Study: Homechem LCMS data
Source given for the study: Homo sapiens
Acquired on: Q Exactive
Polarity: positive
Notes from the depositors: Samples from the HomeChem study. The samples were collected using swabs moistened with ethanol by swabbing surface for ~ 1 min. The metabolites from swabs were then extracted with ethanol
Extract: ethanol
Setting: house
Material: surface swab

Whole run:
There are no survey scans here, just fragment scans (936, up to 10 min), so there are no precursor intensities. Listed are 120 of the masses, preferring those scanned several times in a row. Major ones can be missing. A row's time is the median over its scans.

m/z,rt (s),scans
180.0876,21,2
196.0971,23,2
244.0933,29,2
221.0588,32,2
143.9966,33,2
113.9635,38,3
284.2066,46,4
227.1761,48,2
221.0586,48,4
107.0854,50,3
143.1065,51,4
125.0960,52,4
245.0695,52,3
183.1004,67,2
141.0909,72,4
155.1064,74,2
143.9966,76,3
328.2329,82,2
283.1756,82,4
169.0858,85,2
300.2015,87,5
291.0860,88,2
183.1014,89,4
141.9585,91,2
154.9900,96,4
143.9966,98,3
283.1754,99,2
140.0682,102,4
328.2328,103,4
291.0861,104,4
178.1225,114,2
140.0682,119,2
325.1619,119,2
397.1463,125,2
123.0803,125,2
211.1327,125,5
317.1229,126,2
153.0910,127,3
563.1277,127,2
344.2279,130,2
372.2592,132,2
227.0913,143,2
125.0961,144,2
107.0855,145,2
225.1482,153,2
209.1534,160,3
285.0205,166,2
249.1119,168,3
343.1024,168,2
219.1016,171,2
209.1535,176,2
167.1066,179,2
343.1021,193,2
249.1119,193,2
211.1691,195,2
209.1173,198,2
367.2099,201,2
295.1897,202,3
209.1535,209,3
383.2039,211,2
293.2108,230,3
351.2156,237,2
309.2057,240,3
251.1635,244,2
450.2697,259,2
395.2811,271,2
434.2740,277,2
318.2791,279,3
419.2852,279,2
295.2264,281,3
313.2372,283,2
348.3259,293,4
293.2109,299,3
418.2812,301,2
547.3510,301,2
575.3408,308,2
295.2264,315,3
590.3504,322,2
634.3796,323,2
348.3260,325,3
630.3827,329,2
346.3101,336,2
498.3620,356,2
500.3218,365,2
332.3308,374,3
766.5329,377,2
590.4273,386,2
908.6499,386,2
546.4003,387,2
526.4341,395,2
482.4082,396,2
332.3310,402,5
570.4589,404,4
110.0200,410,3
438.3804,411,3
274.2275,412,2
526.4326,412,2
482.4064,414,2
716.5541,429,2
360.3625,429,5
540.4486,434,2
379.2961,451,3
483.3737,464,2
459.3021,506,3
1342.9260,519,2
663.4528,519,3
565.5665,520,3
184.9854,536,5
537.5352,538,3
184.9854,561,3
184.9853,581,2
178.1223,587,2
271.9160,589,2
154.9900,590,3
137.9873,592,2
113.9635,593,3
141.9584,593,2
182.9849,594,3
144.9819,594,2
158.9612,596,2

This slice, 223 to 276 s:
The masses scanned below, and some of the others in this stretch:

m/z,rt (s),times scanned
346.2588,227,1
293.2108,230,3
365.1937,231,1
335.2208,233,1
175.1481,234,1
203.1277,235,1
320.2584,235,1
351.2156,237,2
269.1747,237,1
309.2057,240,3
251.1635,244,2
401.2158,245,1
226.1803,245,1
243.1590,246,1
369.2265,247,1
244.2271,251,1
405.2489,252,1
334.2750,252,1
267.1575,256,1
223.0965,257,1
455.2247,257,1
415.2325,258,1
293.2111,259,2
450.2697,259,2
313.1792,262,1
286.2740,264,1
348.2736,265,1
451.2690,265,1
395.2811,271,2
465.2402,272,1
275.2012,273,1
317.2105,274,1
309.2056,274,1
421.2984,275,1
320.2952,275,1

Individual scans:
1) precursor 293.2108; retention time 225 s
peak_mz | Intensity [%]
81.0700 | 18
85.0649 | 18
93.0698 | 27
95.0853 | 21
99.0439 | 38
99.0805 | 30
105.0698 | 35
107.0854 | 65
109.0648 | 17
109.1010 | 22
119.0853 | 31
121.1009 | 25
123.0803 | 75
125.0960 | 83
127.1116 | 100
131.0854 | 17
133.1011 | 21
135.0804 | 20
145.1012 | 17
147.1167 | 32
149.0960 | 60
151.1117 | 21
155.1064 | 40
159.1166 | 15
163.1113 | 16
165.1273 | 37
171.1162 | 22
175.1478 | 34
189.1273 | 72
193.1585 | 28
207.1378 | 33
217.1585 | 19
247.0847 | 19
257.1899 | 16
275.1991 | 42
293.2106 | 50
Ion formula C18H29O3+; adduct and structure open. (p = 1.00).
Peaks: 81.0700 C6H9+; 85.0649 C5H9O+; 93.0698 C7H9+; 95.0853 C7H11+ loss of C11H18O3; 99.0439 C5H7O2+ loss of C13H22O; 99.0805 C6H11O+ loss of C12H18O2; 105.0698 C8H9+ loss of C10H20O3; 107.0854 C8H11+ loss of C10H18O3; 109.0648 C7H9O+ loss of C11H20O2; 109.1010 C8H13+ loss of C10H16O3; 119.0853 C9H11+ loss of C9H18O3; 121.1009 C9H13+ loss of C9H16O3; 123.0803 C8H11O+ loss of C10H18O2; 125.0960 C8H13O+ loss of C10H16O2; 127.1116 C8H15O+ loss of C10H14O2; 131.0854 C10H11+ loss of C8H18O3; 133.1011 C10H13+ loss of C8H16O3; 135.0804 C9H11O+ loss of C9H18O2; 145.1012 C11H13+ loss of C7H16O3; 147.1167 C11H15+ loss of C7H14O3; 149.0960 C10H13O+ loss of C8H16O2; 151.1117 C10H15O+ loss of C8H14O2; 155.1064 C9H15O2+ loss of C9H14O; 159.1166 C12H15+ loss of C6H14O3; 163.1113 C11H15O+ loss of C7H14O2; 165.1273 C11H17O+ loss of C7H12O2; 175.1478 C13H19+ loss of C5H10O3; 189.1273 C13H17O+ loss of C5H12O2; 193.1585 C13H21O+ loss of C5H8O2; 207.1378 C13H19O2+ loss of C5H10O; 217.1585 C15H21O+ loss of C3H8O2; 257.1899 C18H25O+ loss of 2 H2O; 293.2106 precursor

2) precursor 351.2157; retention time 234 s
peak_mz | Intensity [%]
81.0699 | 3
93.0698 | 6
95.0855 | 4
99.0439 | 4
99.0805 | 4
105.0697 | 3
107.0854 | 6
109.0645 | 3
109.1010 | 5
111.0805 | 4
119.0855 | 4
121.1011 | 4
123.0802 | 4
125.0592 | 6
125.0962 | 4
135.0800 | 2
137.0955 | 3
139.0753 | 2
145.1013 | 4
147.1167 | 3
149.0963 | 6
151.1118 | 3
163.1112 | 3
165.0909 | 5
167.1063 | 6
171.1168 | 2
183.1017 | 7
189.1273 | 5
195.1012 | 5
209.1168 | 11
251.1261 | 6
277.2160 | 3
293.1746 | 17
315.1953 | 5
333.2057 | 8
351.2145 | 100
Ion formula C20H31O5+; adduct and structure open. (p = 1.00).
Peaks: 81.0699 C6H9+; 93.0698 C7H9+; 95.0855 C7H11+; 99.0439 C5H7O2+; 99.0805 C6H11O+; 105.0697 C8H9+; 107.0854 C8H11+; 109.0645 C7H9O+; 109.1010 C8H13+; 111.0805 C7H11O+; 119.0855 C9H11+; 121.1011 C9H13+; 123.0802 C8H11O+; 125.0592 C7H9O2+; 125.0962 C8H13O+; 135.0800 C9H11O+; 137.0955 C9H13O+; 139.0753 C8H11O2+; 145.1013 C11H13+; 147.1167 C11H15+; 149.0963 C10H13O+; 151.1118 C10H15O+; 163.1112 C11H15O+ loss of C9H16O4; 165.0909 C10H13O2+ loss of C10H18O3; 167.1063 C10H15O2+ loss of C10H16O3; 171.1168 C13H15+ loss of C7H16O5; 183.1017 C10H15O3+ loss of C10H16O2; 189.1273 C13H17O+ loss of C7H14O4; 195.1012 C11H15O3+ loss of C9H16O2; 209.1168 C12H17O3+ loss of C8H14O2; 277.2160 C18H29O2+ loss of C2H2O3; 293.1746 C17H25O4+ loss of C3H6O; 315.1953 C20H27O3+ loss of 2 H2O; 333.2057 C20H29O4+ loss of H2O; 351.2145 precursor

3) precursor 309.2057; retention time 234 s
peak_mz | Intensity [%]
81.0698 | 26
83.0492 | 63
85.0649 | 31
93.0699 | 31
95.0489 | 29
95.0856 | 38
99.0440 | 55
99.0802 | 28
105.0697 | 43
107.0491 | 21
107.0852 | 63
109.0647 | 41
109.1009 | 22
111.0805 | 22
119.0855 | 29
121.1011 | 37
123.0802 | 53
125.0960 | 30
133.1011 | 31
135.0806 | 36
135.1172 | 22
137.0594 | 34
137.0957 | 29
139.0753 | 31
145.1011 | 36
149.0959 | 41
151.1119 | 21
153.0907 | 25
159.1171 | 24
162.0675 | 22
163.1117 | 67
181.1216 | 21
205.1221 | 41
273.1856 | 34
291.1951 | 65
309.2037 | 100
Ion formula C18H29O4+; adduct and structure open. (p = 0.99).
Peaks: 81.0698 C6H9+; 83.0492 C5H7O+; 85.0649 C5H9O+; 93.0699 C7H9+; 95.0489 C6H7O+; 95.0856 C7H11+; 99.0440 C5H7O2+; 99.0802 C6H11O+; 105.0697 C8H9+; 107.0491 C7H7O+; 107.0852 C8H11+; 109.0647 C7H9O+; 109.1009 C8H13+; 111.0805 C7H11O+ loss of C11H18O3; 119.0855 C9H11+ loss of C9H18O4; 121.1011 C9H13+ loss of C9H16O4; 123.0802 C8H11O+ loss of C10H18O3; 125.0960 C8H13O+ loss of C10H16O3; 133.1011 C10H13+ loss of C8H16O4; 135.0806 C9H11O+ loss of C9H18O3; 135.1172 C10H15+ loss of C8H14O4; 137.0594 C8H9O2+ loss of C10H20O2; 137.0957 C9H13O+ loss of C9H16O3; 139.0753 C8H11O2+ loss of C10H18O2; 145.1011 C11H13+ loss of C7H16O4; 149.0959 C10H13O+ loss of C8H16O3; 151.1119 C10H15O+ loss of C8H14O3; 153.0907 C9H13O2+ loss of C9H16O2; 159.1171 C12H15+ loss of C6H14O4; 162.0675 C10H10O2+•; 163.1117 C11H15O+ loss of C7H14O3; 181.1216 C11H17O2+ loss of C7H12O2; 205.1221 C13H17O2+ loss of C5H12O2; 273.1856 C18H25O2+ loss of 2 H2O; 291.1951 C18H27O3+ loss of H2O; 309.2037 precursor

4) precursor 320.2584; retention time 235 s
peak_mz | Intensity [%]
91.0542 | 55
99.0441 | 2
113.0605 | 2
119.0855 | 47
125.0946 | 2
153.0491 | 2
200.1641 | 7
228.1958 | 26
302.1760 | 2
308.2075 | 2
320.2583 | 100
C20H34NO2+; most likely C20H33NO2 as [M+H]+. No structure assigned. (p = 0.71).
Peaks: 91.0542 C7H7+; 99.0441 C5H7O2+; 119.0855 C9H11+; 200.1641 C11H22NO2+ loss of C9H12; 228.1958 C13H26NO2+ loss of C7H8; 320.2583 precursor

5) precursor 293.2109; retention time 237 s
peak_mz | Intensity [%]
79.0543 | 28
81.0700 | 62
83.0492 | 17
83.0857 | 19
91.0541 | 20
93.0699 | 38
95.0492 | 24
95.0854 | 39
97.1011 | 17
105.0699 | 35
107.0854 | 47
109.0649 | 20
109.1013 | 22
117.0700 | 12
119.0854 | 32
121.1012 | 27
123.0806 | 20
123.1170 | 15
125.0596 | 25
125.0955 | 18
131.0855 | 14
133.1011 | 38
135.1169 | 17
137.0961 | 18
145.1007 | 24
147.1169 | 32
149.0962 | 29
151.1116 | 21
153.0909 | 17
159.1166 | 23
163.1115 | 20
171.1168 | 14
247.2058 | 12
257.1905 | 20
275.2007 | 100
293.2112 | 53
Ion formula C18H29O3+; adduct and structure open. (p = 1.00). Class: Fatty Acyls.
Peaks: 79.0543 C6H7+; 81.0700 C6H9+; 83.0492 C5H7O+; 83.0857 C6H11+; 91.0541 C7H7+; 93.0699 C7H9+; 95.0492 C6H7O+ loss of C12H22O2; 95.0854 C7H11+ loss of C11H18O3; 97.1011 C7H13+ loss of C11H16O3; 105.0699 C8H9+ loss of C10H20O3; 107.0854 C8H11+ loss of C10H18O3; 109.0649 C7H9O+ loss of C11H20O2; 109.1013 C8H13+ loss of C10H16O3; 117.0700 C9H9+ loss of C9H20O3; 119.0854 C9H11+ loss of C9H18O3; 121.1012 C9H13+ loss of C9H16O3; 123.0806 C8H11O+ loss of C10H18O2; 123.1170 C9H15+ loss of C9H14O3; 125.0596 C7H9O2+ loss of C11H20O; 125.0955 C8H13O+ loss of C10H16O2; 131.0855 C10H11+ loss of C8H18O3; 133.1011 C10H13+ loss of C8H16O3; 135.1169 C10H15+ loss of C8H14O3; 137.0961 C9H13O+ loss of C9H16O2; 145.1007 C11H13+ loss of C7H16O3; 147.1169 C11H15+ loss of C7H14O3; 149.0962 C10H13O+ loss of C8H16O2; 151.1116 C10H15O+ loss of C8H14O2; 153.0909 C9H13O2+ loss of C9H16O; 159.1166 C12H15+ loss of C6H14O3; 163.1115 C11H15O+ loss of C7H14O2; 247.2058 C17H27O+ loss of CH2O2; 257.1905 C18H25O+ loss of 2 H2O; 275.2007 C18H27O2+ loss of H2O; 293.2112 precursor

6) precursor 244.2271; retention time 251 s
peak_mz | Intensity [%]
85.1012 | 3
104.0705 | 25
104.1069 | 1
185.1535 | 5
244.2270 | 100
Ion formula C14H30NO2+; adduct and structure open. (p = 0.99).
Peaks: 85.1012 C6H13+ loss of C8H17NO2; 104.0705 C4H10NO2+ loss of C10H20; 104.1069 C5H14NO+ loss of C9H16O; 185.1535 C11H21O2+ loss of C3H9N; 244.2270 precursor
Ranked candidates for C14H29NO2 [M+H]+: CCCCCCCCC(C)NCCCC(=O)O, p=0.05; decyl 4-aminobutanoate, CCCCCCCCCCOC(=O)CCCN, p=0.05; something else, p=0.90

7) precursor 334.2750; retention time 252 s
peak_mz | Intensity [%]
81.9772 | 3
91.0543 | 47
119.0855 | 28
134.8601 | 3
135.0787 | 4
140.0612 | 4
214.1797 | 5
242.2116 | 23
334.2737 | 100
C21H36NO2+; most likely C21H36NO2 as [M]+. No structure assigned. (p = 0.83).
Peaks: 91.0543 C7H7+; 119.0855 C9H11+; 214.1797 C12H24NO2+ loss of C9H12; 242.2116 C14H28NO2+ loss of C7H8; 334.2737 precursor
Ranked candidates for C21H36NO2 [M]+: C[N+](C)(CCCCCCCCCCCC(=O)O)Cc1ccccc1 (in silico), p=0.12; CCc1ccc(C[N+](C)(C)CCCCCCCCCC(=O)O)cc1 (in silico), p=0.04; something else, p=0.84

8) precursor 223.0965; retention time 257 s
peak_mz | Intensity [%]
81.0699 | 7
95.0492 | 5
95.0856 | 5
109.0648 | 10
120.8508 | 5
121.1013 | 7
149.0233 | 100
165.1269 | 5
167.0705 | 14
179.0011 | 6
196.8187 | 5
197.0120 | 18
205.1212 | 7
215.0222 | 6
C12H15O4+; most likely C12H14O4 as [M+H]+. No structure assigned. (p = 0.93). Class: Benzene and substituted derivatives.
Peaks: 81.0699 C6H9+ loss of C6H6O4; 95.0492 C6H7O+ loss of C6H8O3; 95.0856 C7H11+ loss of C5H4O4; 109.0648 C7H9O+ loss of C5H6O3; 121.1013 C9H13+ loss of C3H2O4; 149.0233 C8H5O3+ loss of C4H10O; 167.0705 C9H11O3+ loss of C3H4O
Ranked candidates for C12H14O4 [M+H]+: Monobutyl phthalate, CCCCOC(=O)c1ccccc1C(=O)O, p=0.39; Diethyl phthalate, CCOC(=O)c1ccccc1C(=O)OCC, p=0.14; something else, p=0.47

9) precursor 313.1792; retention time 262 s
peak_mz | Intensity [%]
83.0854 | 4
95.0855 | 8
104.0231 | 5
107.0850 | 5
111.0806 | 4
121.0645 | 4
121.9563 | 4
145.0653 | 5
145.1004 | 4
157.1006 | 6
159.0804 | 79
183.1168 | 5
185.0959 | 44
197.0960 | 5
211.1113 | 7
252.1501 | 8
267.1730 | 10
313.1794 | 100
Ion formula C20H25O3+; adduct and structure open. (p = 1.00).
Peaks: 83.0854 C6H11+; 95.0855 C7H11+; 107.0850 C8H11+; 111.0806 C7H11O+; 121.0645 C8H9O+ loss of C12H16O2; 145.0653 C10H9O+ loss of C10H16O2; 145.1004 C11H13+ loss of C9H12O3; 157.1006 C12H13+ loss of C8H12O3; 159.0804 C11H11O+ loss of C9H14O2; 183.1168 C14H15+ loss of C6H10O3; 185.0959 C13H13O+ loss of C7H12O2; 197.0960 C14H13O+ loss of C6H12O2; 211.1113 C15H15O+ loss of C5H10O2; 252.1501 C18H20O+•; 313.1794 precursor

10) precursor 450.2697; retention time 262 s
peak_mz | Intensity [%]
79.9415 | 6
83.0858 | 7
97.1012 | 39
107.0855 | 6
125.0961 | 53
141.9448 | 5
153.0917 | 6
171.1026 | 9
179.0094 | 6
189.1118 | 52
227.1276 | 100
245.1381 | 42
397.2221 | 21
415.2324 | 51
Tentative composition C21H40NO9+.
Peaks: 83.0858 C6H11+; 97.1012 C7H13+; 107.0855 C8H11+; 125.0961 C8H13O+; 153.0917 C9H13O2+; 189.1118 C9H17O4+; 227.1276 C12H19O4+; 245.1381 C12H21O5+; 397.2221 C21H33O7+ loss of 2 H2O + NH3; 415.2324 C21H35O8+ loss of H2O + NH3

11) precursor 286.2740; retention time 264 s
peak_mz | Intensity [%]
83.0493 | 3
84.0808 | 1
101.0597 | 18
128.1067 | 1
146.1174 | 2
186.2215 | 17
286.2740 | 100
C17H36NO2+; most likely C17H36NO2 as [M]+. No structure assigned. (p = 0.87).
Peaks: 83.0493 C5H7O+; 101.0597 C5H9O2+ loss of C12H27N; 146.1174 C7H16NO2+ loss of C10H20; 186.2215 C12H28N+ loss of C5H8O2; 286.2740 precursor
Ranked candidates for C17H36NO2 [M]+: CCCCCCCCCC[N+](C)(C)CCCCC(=O)O (in silico), p=0.19; something else, p=0.81

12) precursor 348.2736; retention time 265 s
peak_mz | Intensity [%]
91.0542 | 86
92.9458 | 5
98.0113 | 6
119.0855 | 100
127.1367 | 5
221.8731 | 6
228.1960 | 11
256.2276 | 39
Tentative formulas, best first: C18H38NO5+ 0.59. If C18H38NO5+: assigned ions: 256.2276 C15H30NO2+, 228.1960 C13H26NO2+, 119.0855 C9H11+, 91.0542 C7H7+.

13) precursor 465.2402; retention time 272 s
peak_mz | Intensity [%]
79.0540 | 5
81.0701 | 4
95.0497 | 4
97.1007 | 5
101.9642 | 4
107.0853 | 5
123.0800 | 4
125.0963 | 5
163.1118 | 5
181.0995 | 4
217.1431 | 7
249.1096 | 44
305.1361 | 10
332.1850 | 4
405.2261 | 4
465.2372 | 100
Fragments with one fitting formula: 163.1118 C11H15O+, 125.0963 C8H13O+, 123.0800 C8H11O+, 107.0853 C8H11+, 97.1007 C7H13+, 95.0497 C6H7O+, 81.0701 C6H9+, 79.0540 C6H7+.

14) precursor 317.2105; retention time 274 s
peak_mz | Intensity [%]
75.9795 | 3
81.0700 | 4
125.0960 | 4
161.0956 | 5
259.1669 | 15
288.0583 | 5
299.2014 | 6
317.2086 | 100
Fragments with one fitting formula: 125.0960 C8H13O+, 81.0700 C6H9+.

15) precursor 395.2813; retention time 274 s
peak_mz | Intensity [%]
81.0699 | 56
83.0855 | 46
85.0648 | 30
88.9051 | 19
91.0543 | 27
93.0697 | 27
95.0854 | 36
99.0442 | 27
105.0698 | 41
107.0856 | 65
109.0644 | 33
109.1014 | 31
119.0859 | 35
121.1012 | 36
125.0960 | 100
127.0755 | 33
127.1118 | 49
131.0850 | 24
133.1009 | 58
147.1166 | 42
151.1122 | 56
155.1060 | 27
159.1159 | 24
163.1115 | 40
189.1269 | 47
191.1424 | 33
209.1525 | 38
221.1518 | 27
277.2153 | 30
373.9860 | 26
Fragments with one fitting formula: 163.1115 C11H15O+, 151.1122 C10H15O+, 147.1166 C11H15+, 133.1009 C10H13+, 131.0850 C10H11+, 127.1118 C8H15O+, 127.0755 C7H11O2+, 125.0960 C8H13O+, 121.1012 C9H13+, 119.0859 C9H11+, 109.1014 C8H13+, 109.0644 C7H9O+, 107.0856 C8H11+, 105.0698 C8H9+, 99.0442 C5H7O2+, 95.0854 C7H11+, 93.0697 C7H9+, 91.0543 C7H7+, 85.0648 C5H9O+, 83.0855 C6H11+, 81.0699 C6H9+.

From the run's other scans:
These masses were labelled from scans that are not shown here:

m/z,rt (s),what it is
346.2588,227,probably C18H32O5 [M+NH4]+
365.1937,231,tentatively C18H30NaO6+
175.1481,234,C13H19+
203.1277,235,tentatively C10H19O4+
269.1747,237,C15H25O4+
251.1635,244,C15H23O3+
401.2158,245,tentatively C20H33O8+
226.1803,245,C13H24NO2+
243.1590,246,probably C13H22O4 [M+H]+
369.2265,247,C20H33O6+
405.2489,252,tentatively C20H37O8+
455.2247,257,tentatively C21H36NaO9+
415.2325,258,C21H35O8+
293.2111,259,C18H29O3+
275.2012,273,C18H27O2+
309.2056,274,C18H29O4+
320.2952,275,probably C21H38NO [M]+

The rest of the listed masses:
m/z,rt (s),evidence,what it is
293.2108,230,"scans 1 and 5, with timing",probably [M+H-2H2O]+ of the molecule that gives 346.2588 (C18H32O5)
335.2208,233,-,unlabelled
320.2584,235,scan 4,probably C20H33NO2 [M+H]+
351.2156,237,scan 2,C20H31O5+
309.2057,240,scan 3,C18H29O4+
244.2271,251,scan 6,C14H30NO2+
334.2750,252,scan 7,probably C21H36NO2 [M]+
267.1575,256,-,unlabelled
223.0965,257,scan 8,probably C12H14O4 [M+H]+
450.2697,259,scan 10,tentatively C21H40NO9+
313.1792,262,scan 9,C20H25O3+
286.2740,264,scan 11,probably C17H36NO2 [M]+
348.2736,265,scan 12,unlabelled
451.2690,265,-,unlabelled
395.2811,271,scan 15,unlabelled
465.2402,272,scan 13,unlabelled
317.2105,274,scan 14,unlabelled
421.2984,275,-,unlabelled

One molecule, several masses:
- At 227 s, 2 masses probably come from one molecule, C18H32O5: 346.2588 [M+NH4]+ and 293.2108 [M+H-2H2O]+.